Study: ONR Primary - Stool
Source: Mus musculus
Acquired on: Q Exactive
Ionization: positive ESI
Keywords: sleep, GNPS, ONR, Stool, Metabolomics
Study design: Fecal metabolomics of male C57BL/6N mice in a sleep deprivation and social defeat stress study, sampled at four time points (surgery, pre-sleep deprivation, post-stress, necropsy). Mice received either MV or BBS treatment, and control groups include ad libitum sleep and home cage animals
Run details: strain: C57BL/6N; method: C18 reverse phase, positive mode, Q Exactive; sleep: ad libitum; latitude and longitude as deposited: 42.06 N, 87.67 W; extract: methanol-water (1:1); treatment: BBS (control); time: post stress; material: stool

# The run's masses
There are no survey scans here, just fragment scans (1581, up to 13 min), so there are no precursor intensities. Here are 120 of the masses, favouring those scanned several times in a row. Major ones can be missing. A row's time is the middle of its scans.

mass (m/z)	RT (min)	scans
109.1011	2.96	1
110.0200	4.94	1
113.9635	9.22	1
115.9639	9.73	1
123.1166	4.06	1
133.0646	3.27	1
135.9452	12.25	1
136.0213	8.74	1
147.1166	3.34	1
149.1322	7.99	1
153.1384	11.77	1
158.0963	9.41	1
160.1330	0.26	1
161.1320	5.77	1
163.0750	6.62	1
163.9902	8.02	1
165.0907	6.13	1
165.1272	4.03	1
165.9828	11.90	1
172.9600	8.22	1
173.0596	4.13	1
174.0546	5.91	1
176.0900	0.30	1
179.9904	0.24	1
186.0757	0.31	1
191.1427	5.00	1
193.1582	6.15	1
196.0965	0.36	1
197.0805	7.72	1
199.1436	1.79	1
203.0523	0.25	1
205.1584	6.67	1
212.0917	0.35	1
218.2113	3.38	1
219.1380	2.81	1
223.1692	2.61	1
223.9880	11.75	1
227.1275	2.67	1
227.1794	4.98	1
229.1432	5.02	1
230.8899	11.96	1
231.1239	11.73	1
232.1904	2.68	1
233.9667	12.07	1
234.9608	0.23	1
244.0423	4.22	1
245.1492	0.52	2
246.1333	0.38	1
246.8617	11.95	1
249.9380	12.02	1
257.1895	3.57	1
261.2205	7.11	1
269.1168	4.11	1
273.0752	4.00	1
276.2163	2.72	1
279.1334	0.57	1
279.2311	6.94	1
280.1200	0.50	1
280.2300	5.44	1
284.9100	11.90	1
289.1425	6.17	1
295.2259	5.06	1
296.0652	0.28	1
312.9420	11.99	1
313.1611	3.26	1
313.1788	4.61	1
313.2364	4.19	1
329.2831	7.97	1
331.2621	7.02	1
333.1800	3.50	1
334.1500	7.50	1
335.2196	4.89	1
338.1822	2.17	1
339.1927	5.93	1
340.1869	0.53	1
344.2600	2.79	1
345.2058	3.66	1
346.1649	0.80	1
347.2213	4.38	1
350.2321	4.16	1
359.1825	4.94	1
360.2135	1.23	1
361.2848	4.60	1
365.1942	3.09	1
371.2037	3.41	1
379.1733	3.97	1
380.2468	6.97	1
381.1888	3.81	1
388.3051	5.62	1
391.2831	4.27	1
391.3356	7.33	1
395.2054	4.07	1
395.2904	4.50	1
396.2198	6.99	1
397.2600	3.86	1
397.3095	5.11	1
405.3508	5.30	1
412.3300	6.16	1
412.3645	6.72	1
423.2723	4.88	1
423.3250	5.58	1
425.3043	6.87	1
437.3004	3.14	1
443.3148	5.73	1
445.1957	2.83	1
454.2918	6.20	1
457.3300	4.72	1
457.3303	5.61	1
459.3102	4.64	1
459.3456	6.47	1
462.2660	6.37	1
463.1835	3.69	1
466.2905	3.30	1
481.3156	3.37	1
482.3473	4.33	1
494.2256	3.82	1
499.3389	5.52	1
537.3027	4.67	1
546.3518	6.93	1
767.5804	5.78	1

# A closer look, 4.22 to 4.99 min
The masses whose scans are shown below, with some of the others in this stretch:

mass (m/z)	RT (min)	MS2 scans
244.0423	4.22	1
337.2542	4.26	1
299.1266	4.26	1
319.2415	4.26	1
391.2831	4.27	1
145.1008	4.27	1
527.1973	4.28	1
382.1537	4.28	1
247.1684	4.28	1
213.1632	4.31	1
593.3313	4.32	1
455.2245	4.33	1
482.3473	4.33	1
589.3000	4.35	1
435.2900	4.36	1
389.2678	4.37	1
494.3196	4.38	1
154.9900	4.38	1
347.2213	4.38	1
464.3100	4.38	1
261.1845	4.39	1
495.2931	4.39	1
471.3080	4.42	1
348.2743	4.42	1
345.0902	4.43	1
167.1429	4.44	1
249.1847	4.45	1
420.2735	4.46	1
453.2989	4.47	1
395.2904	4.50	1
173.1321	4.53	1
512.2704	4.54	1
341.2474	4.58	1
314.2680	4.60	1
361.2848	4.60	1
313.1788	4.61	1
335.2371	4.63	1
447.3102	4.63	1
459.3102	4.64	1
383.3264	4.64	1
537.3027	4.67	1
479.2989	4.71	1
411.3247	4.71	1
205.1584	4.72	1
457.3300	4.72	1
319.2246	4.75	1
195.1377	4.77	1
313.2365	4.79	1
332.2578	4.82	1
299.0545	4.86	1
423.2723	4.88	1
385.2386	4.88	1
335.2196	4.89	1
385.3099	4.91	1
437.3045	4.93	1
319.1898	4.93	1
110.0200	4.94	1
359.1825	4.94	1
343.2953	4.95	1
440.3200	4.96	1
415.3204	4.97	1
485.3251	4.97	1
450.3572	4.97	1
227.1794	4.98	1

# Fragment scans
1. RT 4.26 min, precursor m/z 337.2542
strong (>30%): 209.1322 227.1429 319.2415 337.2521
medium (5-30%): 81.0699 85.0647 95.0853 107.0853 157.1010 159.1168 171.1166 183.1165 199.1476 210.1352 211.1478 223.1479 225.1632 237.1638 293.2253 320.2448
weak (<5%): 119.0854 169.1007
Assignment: Ion formula probably C24H33O+. Estimated probability 0.84.
Fragment ions:
- 337.2521 = C24H33O+ precursor
- 319.2415 = C24H31+ (H2O lost)
- 293.2253 = C22H29+ (C2H4O lost)
- 237.1638 = C18H21+ (C6H12O lost)
- 227.1429 = C16H19O+ (C8H14 lost)
- 225.1632 = C17H21+ (C7H12O lost)
- 223.1479 = C17H19+ (C7H14O lost)
- 211.1478 = C16H19+ (C8H14O lost)
- 209.1322 = C16H17+ (C8H16O lost)
- 199.1476 = C15H19+ (C9H14O lost)
- 183.1165 = C14H15+ (C10H18O lost)
- 171.1166 = C13H15+ (C11H18O lost)
- 169.1007 = C13H13+ (C11H20O lost)
- 159.1168 = C12H15+ (C12H18O lost)
- 157.1010 = C12H13+ (C12H20O lost)
- 119.0854 = C9H11+
- 107.0853 = C8H11+
- 95.0853 = C7H11+
- 85.0647 = C5H9O+
- 81.0699 = C6H9+

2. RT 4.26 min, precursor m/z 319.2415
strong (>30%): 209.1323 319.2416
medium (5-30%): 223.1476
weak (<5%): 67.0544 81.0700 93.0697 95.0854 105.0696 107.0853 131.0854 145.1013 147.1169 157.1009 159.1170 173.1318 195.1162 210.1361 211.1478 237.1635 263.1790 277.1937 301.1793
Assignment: Ion formula probably C24H31+. The call may need more than this one scan. Estimated probability 0.60.
Fragment ions:
- 319.2416 = C24H31+ precursor
- 277.1937 = C21H25+ (C3H6 lost)
- 263.1790 = C20H23+ (C4H8 lost)
- 237.1635 = C18H21+ (C6H10 lost)
- 223.1476 = C17H19+ (C7H12 lost)
- 211.1478 = C16H19+ (C8H12 lost)
- 209.1323 = C16H17+ (C8H14 lost)
- 195.1162 = C15H15+ (C9H16 lost)
- 173.1318 = C13H17+ (C11H14 lost)
- 159.1170 = C12H15+ (C12H16 lost)
- 157.1009 = C12H13+ (C12H18 lost)
- 147.1169 = C11H15+ (C13H16 lost)
- 145.1013 = C11H13+ (C13H18 lost)
- 131.0854 = C10H11+ (C14H20 lost)
- 107.0853 = C8H11+
- 105.0696 = C8H9+
- 95.0854 = C7H11+
- 93.0697 = C7H9+
- 81.0700 = C6H9+
- 67.0544 = C5H7+

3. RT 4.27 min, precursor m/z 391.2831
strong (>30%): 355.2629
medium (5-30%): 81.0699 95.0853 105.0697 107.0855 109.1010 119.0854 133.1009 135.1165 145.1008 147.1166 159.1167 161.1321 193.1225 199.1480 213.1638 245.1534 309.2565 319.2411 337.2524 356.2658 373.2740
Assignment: Ion C24H39O4+, likely [M+H]+ of C24H38O4; structure open. Estimated probability 0.91.
Fragment ions:
- 373.2740 = C24H37O3+ (H2O lost)
- 355.2629 = C24H35O2+ (2 H2O lost)
- 337.2524 = C24H33O+ (3 H2O lost)
- 319.2411 = C24H31+
- 309.2565 = C23H33+
- 245.1534 = C16H21O2+ (C8H18O2 lost)
- 213.1638 = C16H21+ (C8H18O4 lost)
- 199.1480 = C15H19+ (C9H20O4 lost)
- 193.1225 = C12H17O2+ (C12H22O2 lost)
- 161.1321 = C12H17+
- 159.1167 = C12H15+
- 147.1166 = C11H15+
- 145.1008 = C11H13+
- 135.1165 = C10H15+
- 133.1009 = C10H13+
- 119.0854 = C9H11+
- 109.1010 = C8H13+
- 107.0855 = C8H11+
- 105.0697 = C8H9+
- 95.0853 = C7H11+
- 81.0699 = C6H9+

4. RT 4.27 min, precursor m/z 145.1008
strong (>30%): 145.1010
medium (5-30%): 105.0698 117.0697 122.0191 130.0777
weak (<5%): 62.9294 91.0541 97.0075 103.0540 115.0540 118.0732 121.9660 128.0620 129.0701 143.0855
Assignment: Ion formula C11H13+; adduct and structure open. Estimated probability 1.00.
Fragment ions:
- 145.1010 = C11H13+ precursor
- 130.0777 = C10H10+•
- 129.0701 = C10H9+ (CH4 lost)
- 117.0697 = C9H9+ (C2H4 lost)
- 115.0540 = C9H7+ (C2H6 lost)
- 105.0698 = C8H9+ (C3H4 lost)
- 103.0540 = C8H7+ (C3H6 lost)
- 91.0541 = C7H7+ (C4H6 lost)
Candidates for C11H14O [M+H-H2O]+, with the chance of each:
- 4-methyl-1,2,3,4-tetrahydronaphthalen-1-ol, CC1CCC(O)c2ccccc21 (0.04)
- 1-methyl-3,4-dihydro-2H-naphthalen-1-ol, CC1(O)CCCc2ccccc21 (0.04)
- 2,2-dimethyl-1,3-dihydroinden-1-ol, CC1(C)Cc2ccccc2C1O (0.03)
- other (0.89)

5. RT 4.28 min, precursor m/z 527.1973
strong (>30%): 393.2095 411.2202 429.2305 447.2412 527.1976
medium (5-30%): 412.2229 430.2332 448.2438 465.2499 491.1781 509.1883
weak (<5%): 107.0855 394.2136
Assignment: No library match. No formula scored well. Precursor loses H2O to 509.1883, SO3 to 447.2412.

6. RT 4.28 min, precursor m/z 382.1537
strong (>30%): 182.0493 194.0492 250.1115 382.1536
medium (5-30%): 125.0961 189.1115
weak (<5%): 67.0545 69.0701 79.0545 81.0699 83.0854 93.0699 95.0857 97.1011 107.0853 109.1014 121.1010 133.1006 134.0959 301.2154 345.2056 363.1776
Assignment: [M+H]+ of C16H23N5O4S, probably CSc1nc(NCC=C(C)C)c2ncn(C3OC(CO)C(O)C3O)c2n1. Estimated probability 0.72.
Fragment ions:
- 382.1536 = C16H24N5O4S+ precursor
- 250.1115 = C11H16N5S+ (piece *n1cnc2c(NCC=C(C)C)nc(SC)nc21)
- 194.0492 = C7H8N5S+ (C9H16O4 lost)
- 189.1115 = C9H17O4+ (C7H7N5S lost)
- 182.0493 = C6H8N5S+
- 125.0961 = C8H13O+
- 107.0853 = C8H11+
Candidates for C16H23N5O4S [M+H]+, with the chance of each:
- CSc1nc(NCC=C(C)C)c2ncn(C3OC(CO)C(O)C3O)c2n1 (0.72)
- other (0.28)

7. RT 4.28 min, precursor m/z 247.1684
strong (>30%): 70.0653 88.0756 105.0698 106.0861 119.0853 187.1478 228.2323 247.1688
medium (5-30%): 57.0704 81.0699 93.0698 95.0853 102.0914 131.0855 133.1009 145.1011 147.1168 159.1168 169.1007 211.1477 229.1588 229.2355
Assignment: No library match. No formula scored well. Precursor loses H2O to 229.1588, 2 H2O to 211.1477, C2H4O2 to 187.1478. Fragments with one fitting formula: 159.1168 C12H15+, 147.1168 C11H15+, 145.1011 C11H13+, 133.1009 C10H13+, 131.0855 C10H11+, 119.0853 C9H11+, 105.0698 C8H9+, 95.0853 C7H11+, 93.0698 C7H9+, 81.0699 C6H9+, 70.0653 C4H8N+, 57.0704 C4H9+. Possible markers: 70.0653 (proline immonium).

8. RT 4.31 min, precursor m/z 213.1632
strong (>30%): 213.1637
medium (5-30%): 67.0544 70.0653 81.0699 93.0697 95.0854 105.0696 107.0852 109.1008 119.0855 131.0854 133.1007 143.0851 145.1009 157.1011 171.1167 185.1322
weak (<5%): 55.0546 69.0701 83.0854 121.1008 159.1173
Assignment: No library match. No formula scored well. Precursor loses C2H4 to 185.1322, C3H6 to 171.1167, C4H8 to 157.1011, C5H8 to 145.1009. Fragments with one fitting formula: 171.1167 C13H15+, 159.1173 C12H15+, 157.1011 C12H13+, 145.1009 C11H13+, 143.0851 C11H11+, 133.1007 C10H13+, 131.0854 C10H11+, 121.1008 C9H13+, 119.0855 C9H11+, 109.1008 C8H13+, 107.0852 C8H11+, 105.0696 C8H9+, 95.0854 C7H11+, 93.0697 C7H9+, 83.0854 C6H11+, 81.0699 C6H9+, 69.0701 C5H9+, 67.0544 C5H7+, 55.0546 C4H7+.

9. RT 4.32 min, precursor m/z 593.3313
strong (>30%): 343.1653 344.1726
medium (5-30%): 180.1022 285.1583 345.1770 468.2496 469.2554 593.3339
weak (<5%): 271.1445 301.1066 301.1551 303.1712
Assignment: Ion C33H45N4O6+, likely [M+H]+ of C33H44N4O6; structure open. Estimated probability 0.74.
Fragment ions:
- 593.3339 = C33H45N4O6+ precursor
- 468.2496 = C26H34N3O5+ (C7H11NO lost)
- 344.1726 = C19H24N2O4+•
- 343.1653 = C19H23N2O4+
- 285.1583 = C17H21N2O2+
- 180.1022 = C10H14NO2+
Candidates for C33H44N4O6 [M+H]+, with the chance of each:
- CCC1=C(C)C(Cc2[nH]c(C=C3N=C(CC4NC(=O)C(C)C4CC)C(C)=C3CCC(=O)O)c(CCC(=O)O)c2C)NC1=O (in silico) (0.16)
- other (0.84)

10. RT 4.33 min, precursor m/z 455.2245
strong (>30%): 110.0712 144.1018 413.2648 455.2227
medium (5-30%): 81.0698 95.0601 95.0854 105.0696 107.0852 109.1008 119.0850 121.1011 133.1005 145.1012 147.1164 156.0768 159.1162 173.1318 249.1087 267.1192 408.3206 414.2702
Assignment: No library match. No formula scored well. Fragments with one fitting formula: 173.1318 C13H17+, 159.1162 C12H15+, 147.1164 C11H15+, 145.1012 C11H13+, 144.1018 C7H14NO2+, 133.1005 C10H13+, 121.1011 C9H13+, 119.0850 C9H11+, 110.0712 C5H8N3+, 109.1008 C8H13+, 107.0852 C8H11+, 105.0696 C8H9+, 95.0854 C7H11+, 95.0601 C5H7N2+, 81.0698 C6H9+. Possible markers: 110.0712 (histidine immonium).

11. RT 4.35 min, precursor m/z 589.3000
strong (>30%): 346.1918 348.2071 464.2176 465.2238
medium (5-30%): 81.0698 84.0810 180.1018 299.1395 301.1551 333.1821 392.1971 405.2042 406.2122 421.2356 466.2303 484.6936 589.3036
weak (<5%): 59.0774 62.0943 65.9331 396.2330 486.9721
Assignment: Ion C33H41N4O6+, likely [M+H]+ of C33H40N4O6; structure open. Estimated probability 0.83.
Fragment ions:
- 589.3036 = C33H41N4O6+ precursor
- 465.2238 = C26H31N3O5+•
- 464.2176 = C26H30N3O5+ (C7H11NO lost)
- 406.2122 = C24H28N3O3+ (C9H13NO3 lost)
- 396.2330 = C28H30NO+ (C5H11N3O5 lost)
- 392.1971 = C23H26N3O3+ (C10H15NO3 lost)
- 348.2071 = C22H26N3O+
- 346.1918 = C22H24N3O+
- 333.1821 = C18H25N2O4+
- 301.1551 = C17H21N2O3+
- 299.1395 = C17H19N2O3+
- 180.1018 = C10H14NO2+
- 84.0810 = C5H10N+
- 81.0698 = C6H9+
Candidates for C33H40N4O6 [M+H]+, with the chance of each:
- CC=C1C(=CC2=NC(=Cc3[nH]c(CC4NC(=O)C(CC)=C4C)c(C)c3CCC(=O)O)C(CCC(=O)O)=C2C)NC(=O)C1C (in silico) (0.10)
- other (0.90)

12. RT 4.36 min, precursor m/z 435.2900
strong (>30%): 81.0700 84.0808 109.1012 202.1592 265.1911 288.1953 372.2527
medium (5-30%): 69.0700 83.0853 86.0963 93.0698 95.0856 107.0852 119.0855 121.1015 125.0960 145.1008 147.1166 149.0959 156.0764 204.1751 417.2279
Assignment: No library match. No formula scored well. Fragments with one fitting formula: 156.0764 C6H10N3O2+, 149.0959 C10H13O+, 147.1166 C11H15+, 145.1008 C11H13+, 125.0960 C8H13O+, 121.1015 C9H13+, 119.0855 C9H11+, 109.1012 C8H13+, 107.0852 C8H11+, 95.0856 C7H11+, 93.0698 C7H9+, 86.0963 C5H12N+, 84.0808 C5H10N+, 83.0853 C6H11+, 81.0700 C6H9+, 69.0700 C5H9+. Possible markers: 84.0808 (lysine or pipecolate immonium).

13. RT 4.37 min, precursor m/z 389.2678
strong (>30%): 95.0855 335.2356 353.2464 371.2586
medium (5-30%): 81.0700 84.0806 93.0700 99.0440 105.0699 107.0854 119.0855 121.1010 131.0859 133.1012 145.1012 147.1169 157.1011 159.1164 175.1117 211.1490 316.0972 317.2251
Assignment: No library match. No formula scored well. Precursor loses H2O to 371.2586, 2 H2O to 353.2464, 3 H2O to 335.2356. Fragments with one fitting formula: 159.1164 C12H15+, 157.1011 C12H13+, 147.1169 C11H15+, 145.1012 C11H13+, 133.1012 C10H13+, 131.0859 C10H11+, 121.1010 C9H13+, 119.0855 C9H11+, 107.0854 C8H11+, 105.0699 C8H9+, 99.0440 C5H7O2+, 95.0855 C7H11+, 93.0700 C7H9+, 84.0806 C5H10N+, 81.0700 C6H9+.

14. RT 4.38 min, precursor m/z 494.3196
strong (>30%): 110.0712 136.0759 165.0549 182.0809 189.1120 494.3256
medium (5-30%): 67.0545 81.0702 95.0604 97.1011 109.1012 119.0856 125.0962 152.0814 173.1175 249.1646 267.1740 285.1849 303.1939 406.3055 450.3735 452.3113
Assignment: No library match. No formula scored well. Fragments with one fitting formula: 173.1175 C9H17O3+, 152.0814 C7H10N3O+, 136.0759 C8H10NO+, 125.0962 C8H13O+, 119.0856 C9H11+, 110.0712 C5H8N3+, 109.1012 C8H13+, 97.1011 C7H13+, 95.0604 C5H7N2+, 81.0702 C6H9+, 67.0545 C5H7+. Possible markers: 136.0759 (tyrosine immonium), 110.0712 (histidine immonium).

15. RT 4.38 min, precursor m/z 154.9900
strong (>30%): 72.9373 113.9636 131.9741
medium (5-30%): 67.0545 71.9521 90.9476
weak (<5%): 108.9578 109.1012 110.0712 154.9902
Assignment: Likely inorganic or metal-containing ion. Estimated probability 0.80.

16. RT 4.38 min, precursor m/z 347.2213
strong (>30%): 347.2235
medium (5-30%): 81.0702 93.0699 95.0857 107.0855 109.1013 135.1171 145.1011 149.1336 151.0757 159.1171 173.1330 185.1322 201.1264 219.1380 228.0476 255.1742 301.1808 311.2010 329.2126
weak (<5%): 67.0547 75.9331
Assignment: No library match. No formula scored well. Precursor loses 2 H2O to 311.2010, C2H6O to 301.1808. Fragments with one fitting formula: 173.1330 C13H17+, 159.1171 C12H15+, 151.0757 C9H11O2+, 145.1011 C11H13+, 135.1171 C10H15+, 109.1013 C8H13+, 107.0855 C8H11+, 95.0857 C7H11+, 93.0699 C7H9+, 81.0702 C6H9+, 67.0547 C5H7+.

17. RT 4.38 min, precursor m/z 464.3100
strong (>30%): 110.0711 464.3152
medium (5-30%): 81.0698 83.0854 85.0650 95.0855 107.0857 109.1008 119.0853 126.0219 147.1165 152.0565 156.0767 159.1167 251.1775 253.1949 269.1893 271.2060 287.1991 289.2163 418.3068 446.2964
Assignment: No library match. Ranked ion formulas (unconfirmed): C25H42N3O5+, score 0.49. Fragments with one fitting formula: 159.1167 C12H15+, 156.0767 C6H10N3O2+, 147.1165 C11H15+, 119.0853 C9H11+, 110.0711 C5H8N3+, 109.1008 C8H13+, 107.0857 C8H11+, 95.0855 C7H11+, 85.0650 C5H9O+, 83.0854 C6H11+, 81.0698 C6H9+. Possible markers: 110.0711 (histidine immonium).

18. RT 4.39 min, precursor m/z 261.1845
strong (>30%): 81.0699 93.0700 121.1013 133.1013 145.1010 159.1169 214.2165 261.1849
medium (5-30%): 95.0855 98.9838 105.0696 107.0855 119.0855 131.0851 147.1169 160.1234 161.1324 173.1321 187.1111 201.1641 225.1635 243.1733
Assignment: Ion formula C17H25O2+; adduct and structure open. Estimated probability 1.00.
Fragment ions:
- 261.1849 = C17H25O2+ precursor
- 243.1733 = C17H23O+ (H2O lost)
- 225.1635 = C17H21+ (2 H2O lost)
- 201.1641 = C15H21+ (C2H4O2 lost)
- 187.1111 = C13H15O+ (C4H10O lost)
- 173.1321 = C13H17+ (C4H8O2 lost)
- 161.1324 = C12H17+ (C5H8O2 lost)
- 159.1169 = C12H15+ (C5H10O2 lost)
- 147.1169 = C11H15+ (C6H10O2 lost)
- 145.1010 = C11H13+ (C6H12O2 lost)
- 133.1013 = C10H13+ (C7H12O2 lost)
- 131.0851 = C10H11+ (C7H14O2 lost)
- 121.1013 = C9H13+ (C8H12O2 lost)
- 119.0855 = C9H11+ (C8H14O2 lost)
- 107.0855 = C8H11+ (C9H14O2 lost)
- 105.0696 = C8H9+ (C9H16O2 lost)
- 95.0855 = C7H11+ (C10H14O2 lost)
- 93.0700 = C7H9+ (C10H16O2 lost)
- 81.0699 = C6H9+ (C11H16O2 lost)

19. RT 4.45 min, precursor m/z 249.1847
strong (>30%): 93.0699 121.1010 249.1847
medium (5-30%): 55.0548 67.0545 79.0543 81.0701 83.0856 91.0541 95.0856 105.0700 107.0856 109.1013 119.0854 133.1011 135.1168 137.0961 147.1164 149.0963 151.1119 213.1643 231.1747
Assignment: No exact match. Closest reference: FA 18:3;O ([M+H-H2O]+ 277.2162), shifted by -28.0313 (-C2H4). That gives C16H25O2+. Treat the relationship as a lead only.
Fragment ions:
- 249.1847 = C16H25O2+ precursor
- 231.1747 = C16H23O+ (H2O lost)
- 213.1643 = C16H21+ (2 H2O lost)
- 149.0963 = C10H13O+ (C6H12O lost)
- 147.1164 = C11H15+ (C5H10O2 lost)
- 137.0961 = C9H13O+ (C7H12O lost)
- 135.1168 = C10H15+ (C6H10O2 lost)
- 133.1011 = C10H13+ (C6H12O2 lost)
- 121.1010 = C9H13+ (C7H12O2 lost)
- 119.0854 = C9H11+ (C7H14O2 lost)
- 109.1013 = C8H13+ (C8H12O2 lost)
- 107.0856 = C8H11+ (C8H14O2 lost)
- 105.0700 = C8H9+ (C8H16O2 lost)
- 95.0856 = C7H11+ (C9H14O2 lost)
- 93.0699 = C7H9+ (C9H16O2 lost)
- 91.0541 = C7H7+ (C9H18O2 lost)
- 83.0856 = C6H11+ (C10H14O2 lost)
- 81.0701 = C6H9+ (C10H16O2 lost)
- 79.0543 = C6H7+ (C10H18O2 lost)
- 67.0545 = C5H7+ (C11H18O2 lost)
- 55.0548 = C4H7+ (C12H18O2 lost)

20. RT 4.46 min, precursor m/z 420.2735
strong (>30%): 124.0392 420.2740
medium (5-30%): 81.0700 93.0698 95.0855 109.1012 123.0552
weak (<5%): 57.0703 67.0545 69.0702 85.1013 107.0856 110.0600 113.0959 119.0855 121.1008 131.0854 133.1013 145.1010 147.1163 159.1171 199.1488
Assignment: The ion is best explained as C24H38NO5+.
Fragment ions:
- 420.2740 = C24H38NO5+ precursor
- 109.1012 = C8H13+
- 95.0855 = C7H11+
- 93.0698 = C7H9+
- 81.0700 = C6H9+

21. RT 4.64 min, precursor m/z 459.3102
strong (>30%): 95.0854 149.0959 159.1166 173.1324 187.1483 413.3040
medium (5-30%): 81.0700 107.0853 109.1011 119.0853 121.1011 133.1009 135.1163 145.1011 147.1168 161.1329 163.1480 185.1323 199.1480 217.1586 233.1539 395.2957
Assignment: Ion formula C28H43O5+; adduct and structure open. Estimated probability 1.00.
Fragment ions:
- 413.3040 = C27H41O3+ (CH2O2 lost)
- 395.2957 = C27H39O2+ (CH2O2 + H2O lost)
- 233.1539 = C15H21O2+
- 217.1586 = C15H21O+
- 199.1480 = C15H19+
- 187.1483 = C14H19+
- 185.1323 = C14H17+
- 173.1324 = C13H17+
- 163.1480 = C12H19+
- 161.1329 = C12H17+
- 159.1166 = C12H15+
- 149.0959 = C10H13O+
- 147.1168 = C11H15+
- 145.1011 = C11H13+
- 135.1163 = C10H15+
- 133.1009 = C10H13+
- 121.1011 = C9H13+
- 119.0853 = C9H11+
- 109.1011 = C8H13+
- 107.0853 = C8H11+
- 95.0854 = C7H11+
- 81.0700 = C6H9+

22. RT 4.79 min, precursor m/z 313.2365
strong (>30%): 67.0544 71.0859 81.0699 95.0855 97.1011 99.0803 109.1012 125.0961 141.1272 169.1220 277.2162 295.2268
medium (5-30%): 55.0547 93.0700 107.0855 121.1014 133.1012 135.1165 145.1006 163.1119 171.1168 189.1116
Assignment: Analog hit: 8-hydroxy-8-(3-octyloxiran-2-yl)octanoic acid | CCCCCCCCC1OC1C(O)CCCCCCC(=O)O | [M+H-H2O]+ | delta +15.9949 | +O. That gives C18H33O4+. Treat the relationship as a lead only.
Fragment ions:
- 295.2268 = C18H31O3+ (H2O lost)
- 277.2162 = C18H29O2+ (2 H2O lost)
- 163.1119 = C11H15O+
- 141.1272 = C9H17O+ (C9H16O3 lost)
- 135.1165 = C10H15+ (C8H18O4 lost)
- 125.0961 = C8H13O+ (C10H20O3 lost)
- 121.1014 = C9H13+ (C9H20O4 lost)
- 109.1012 = C8H13+
- 107.0855 = C8H11+
- 99.0803 = C6H11O+
- 97.1011 = C7H13+
- 95.0855 = C7H11+
- 93.0700 = C7H9+
- 81.0699 = C6H9+
- 71.0859 = C5H11+
- 67.0544 = C5H7+
- 55.0547 = C4H7+

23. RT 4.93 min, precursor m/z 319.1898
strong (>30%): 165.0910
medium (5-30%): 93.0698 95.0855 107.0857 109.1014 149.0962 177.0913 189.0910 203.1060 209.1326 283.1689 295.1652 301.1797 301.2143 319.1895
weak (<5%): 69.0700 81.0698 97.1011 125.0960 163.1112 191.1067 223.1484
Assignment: Ion formula C19H27O4+; adduct and structure open. Estimated probability 1.00.
Fragment ions:
- 319.1895 = C19H27O4+ precursor
- 301.1797 = C19H25O3+ (H2O lost)
- 283.1689 = C19H23O2+ (2 H2O lost)
- 209.1326 = C16H17+
- 203.1060 = C13H15O2+ (C6H12O2 lost)
- 189.0910 = C12H13O2+ (C7H14O2 lost)
- 177.0913 = C11H13O2+ (C8H14O2 lost)
- 165.0910 = C10H13O2+ (C9H14O2 lost)
- 149.0962 = C10H13O+ (C9H14O3 lost)
- 125.0960 = C8H13O+ (C11H14O3 lost)
- 109.1014 = C8H13+
- 107.0857 = C8H11+
- 97.1011 = C7H13+
- 95.0855 = C7H11+
- 93.0698 = C7H9+
- 81.0698 = C6H9+

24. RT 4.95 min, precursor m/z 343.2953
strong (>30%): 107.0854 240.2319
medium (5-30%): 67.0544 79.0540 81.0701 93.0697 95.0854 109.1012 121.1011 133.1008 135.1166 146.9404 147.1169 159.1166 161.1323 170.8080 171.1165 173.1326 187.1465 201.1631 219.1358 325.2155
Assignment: Ion formula C19H39N2O3+; adduct and structure open. Estimated probability 1.00.
Fragment ions:
- 240.2319 = C15H30NO+ (C4H9NO2 lost)
- 173.1326 = C13H17+
- 171.1165 = C13H15+
- 161.1323 = C12H17+
- 159.1166 = C12H15+
- 147.1169 = C11H15+
- 135.1166 = C10H15+
- 133.1008 = C10H13+
- 121.1011 = C9H13+
- 109.1012 = C8H13+
- 107.0854 = C8H11+
- 95.0854 = C7H11+
- 93.0697 = C7H9+
- 81.0701 = C6H9+
- 79.0540 = C6H7+
- 67.0544 = C5H7+

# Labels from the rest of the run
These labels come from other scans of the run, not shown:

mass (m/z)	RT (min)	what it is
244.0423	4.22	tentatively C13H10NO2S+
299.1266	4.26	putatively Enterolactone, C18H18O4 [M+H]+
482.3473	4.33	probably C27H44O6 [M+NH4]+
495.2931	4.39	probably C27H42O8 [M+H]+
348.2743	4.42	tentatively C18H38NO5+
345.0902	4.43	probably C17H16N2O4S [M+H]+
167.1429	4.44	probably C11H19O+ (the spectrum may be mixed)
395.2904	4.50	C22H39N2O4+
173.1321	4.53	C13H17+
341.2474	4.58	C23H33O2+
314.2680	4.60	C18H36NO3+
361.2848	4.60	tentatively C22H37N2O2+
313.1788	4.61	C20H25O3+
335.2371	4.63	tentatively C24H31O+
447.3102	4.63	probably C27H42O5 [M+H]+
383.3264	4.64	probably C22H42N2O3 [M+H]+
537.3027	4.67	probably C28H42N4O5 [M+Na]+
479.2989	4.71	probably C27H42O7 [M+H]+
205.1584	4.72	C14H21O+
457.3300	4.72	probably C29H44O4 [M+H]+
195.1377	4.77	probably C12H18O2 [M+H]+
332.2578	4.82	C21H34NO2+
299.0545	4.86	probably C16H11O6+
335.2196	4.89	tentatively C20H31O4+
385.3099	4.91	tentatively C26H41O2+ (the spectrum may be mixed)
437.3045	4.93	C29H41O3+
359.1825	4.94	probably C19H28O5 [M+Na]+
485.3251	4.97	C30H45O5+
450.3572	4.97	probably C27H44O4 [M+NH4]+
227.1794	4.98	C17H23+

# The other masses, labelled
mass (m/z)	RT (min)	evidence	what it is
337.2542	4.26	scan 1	tentatively C24H33O+
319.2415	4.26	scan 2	tentatively C24H31+
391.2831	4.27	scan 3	probably C24H38O4 [M+H]+
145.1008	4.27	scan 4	C11H13+
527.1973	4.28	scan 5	unknown
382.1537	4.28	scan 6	likely CSc1nc(NCC=C(C)C)c2ncn(C3OC(CO)C(O)C3O)c2n1, C16H23N5O4S [M+H]+
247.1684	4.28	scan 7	unknown
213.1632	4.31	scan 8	unknown
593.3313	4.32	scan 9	probably C33H44N4O6 [M+H]+
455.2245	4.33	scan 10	unknown
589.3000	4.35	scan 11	probably C33H40N4O6 [M+H]+
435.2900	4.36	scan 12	unknown
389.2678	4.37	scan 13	unknown
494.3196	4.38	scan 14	unknown
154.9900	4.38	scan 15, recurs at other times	probably an inorganic or metal-containing ion (perhaps background, or a peak's tail)
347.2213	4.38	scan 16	unknown
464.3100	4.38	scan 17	unknown
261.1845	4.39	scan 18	C17H25O2+
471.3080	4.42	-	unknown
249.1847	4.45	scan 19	C16H25O2+
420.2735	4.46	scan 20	C24H38NO5+
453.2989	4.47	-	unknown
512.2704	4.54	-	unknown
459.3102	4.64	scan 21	C28H43O5+
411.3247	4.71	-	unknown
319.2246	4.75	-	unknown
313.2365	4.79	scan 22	C18H33O4+
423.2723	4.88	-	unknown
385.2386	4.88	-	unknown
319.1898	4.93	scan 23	C19H27O4+
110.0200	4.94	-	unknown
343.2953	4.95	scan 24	C19H39N2O3+
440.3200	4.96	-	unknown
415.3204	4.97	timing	probably [M+H-H2O]+ of the molecule that gives 450.3572 (C27H44O4)

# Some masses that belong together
- At 4.97 min, 2 masses probably come from one molecule, C27H44O4: 450.3572 [M+NH4]+ and 415.3204 [M+H-H2O]+.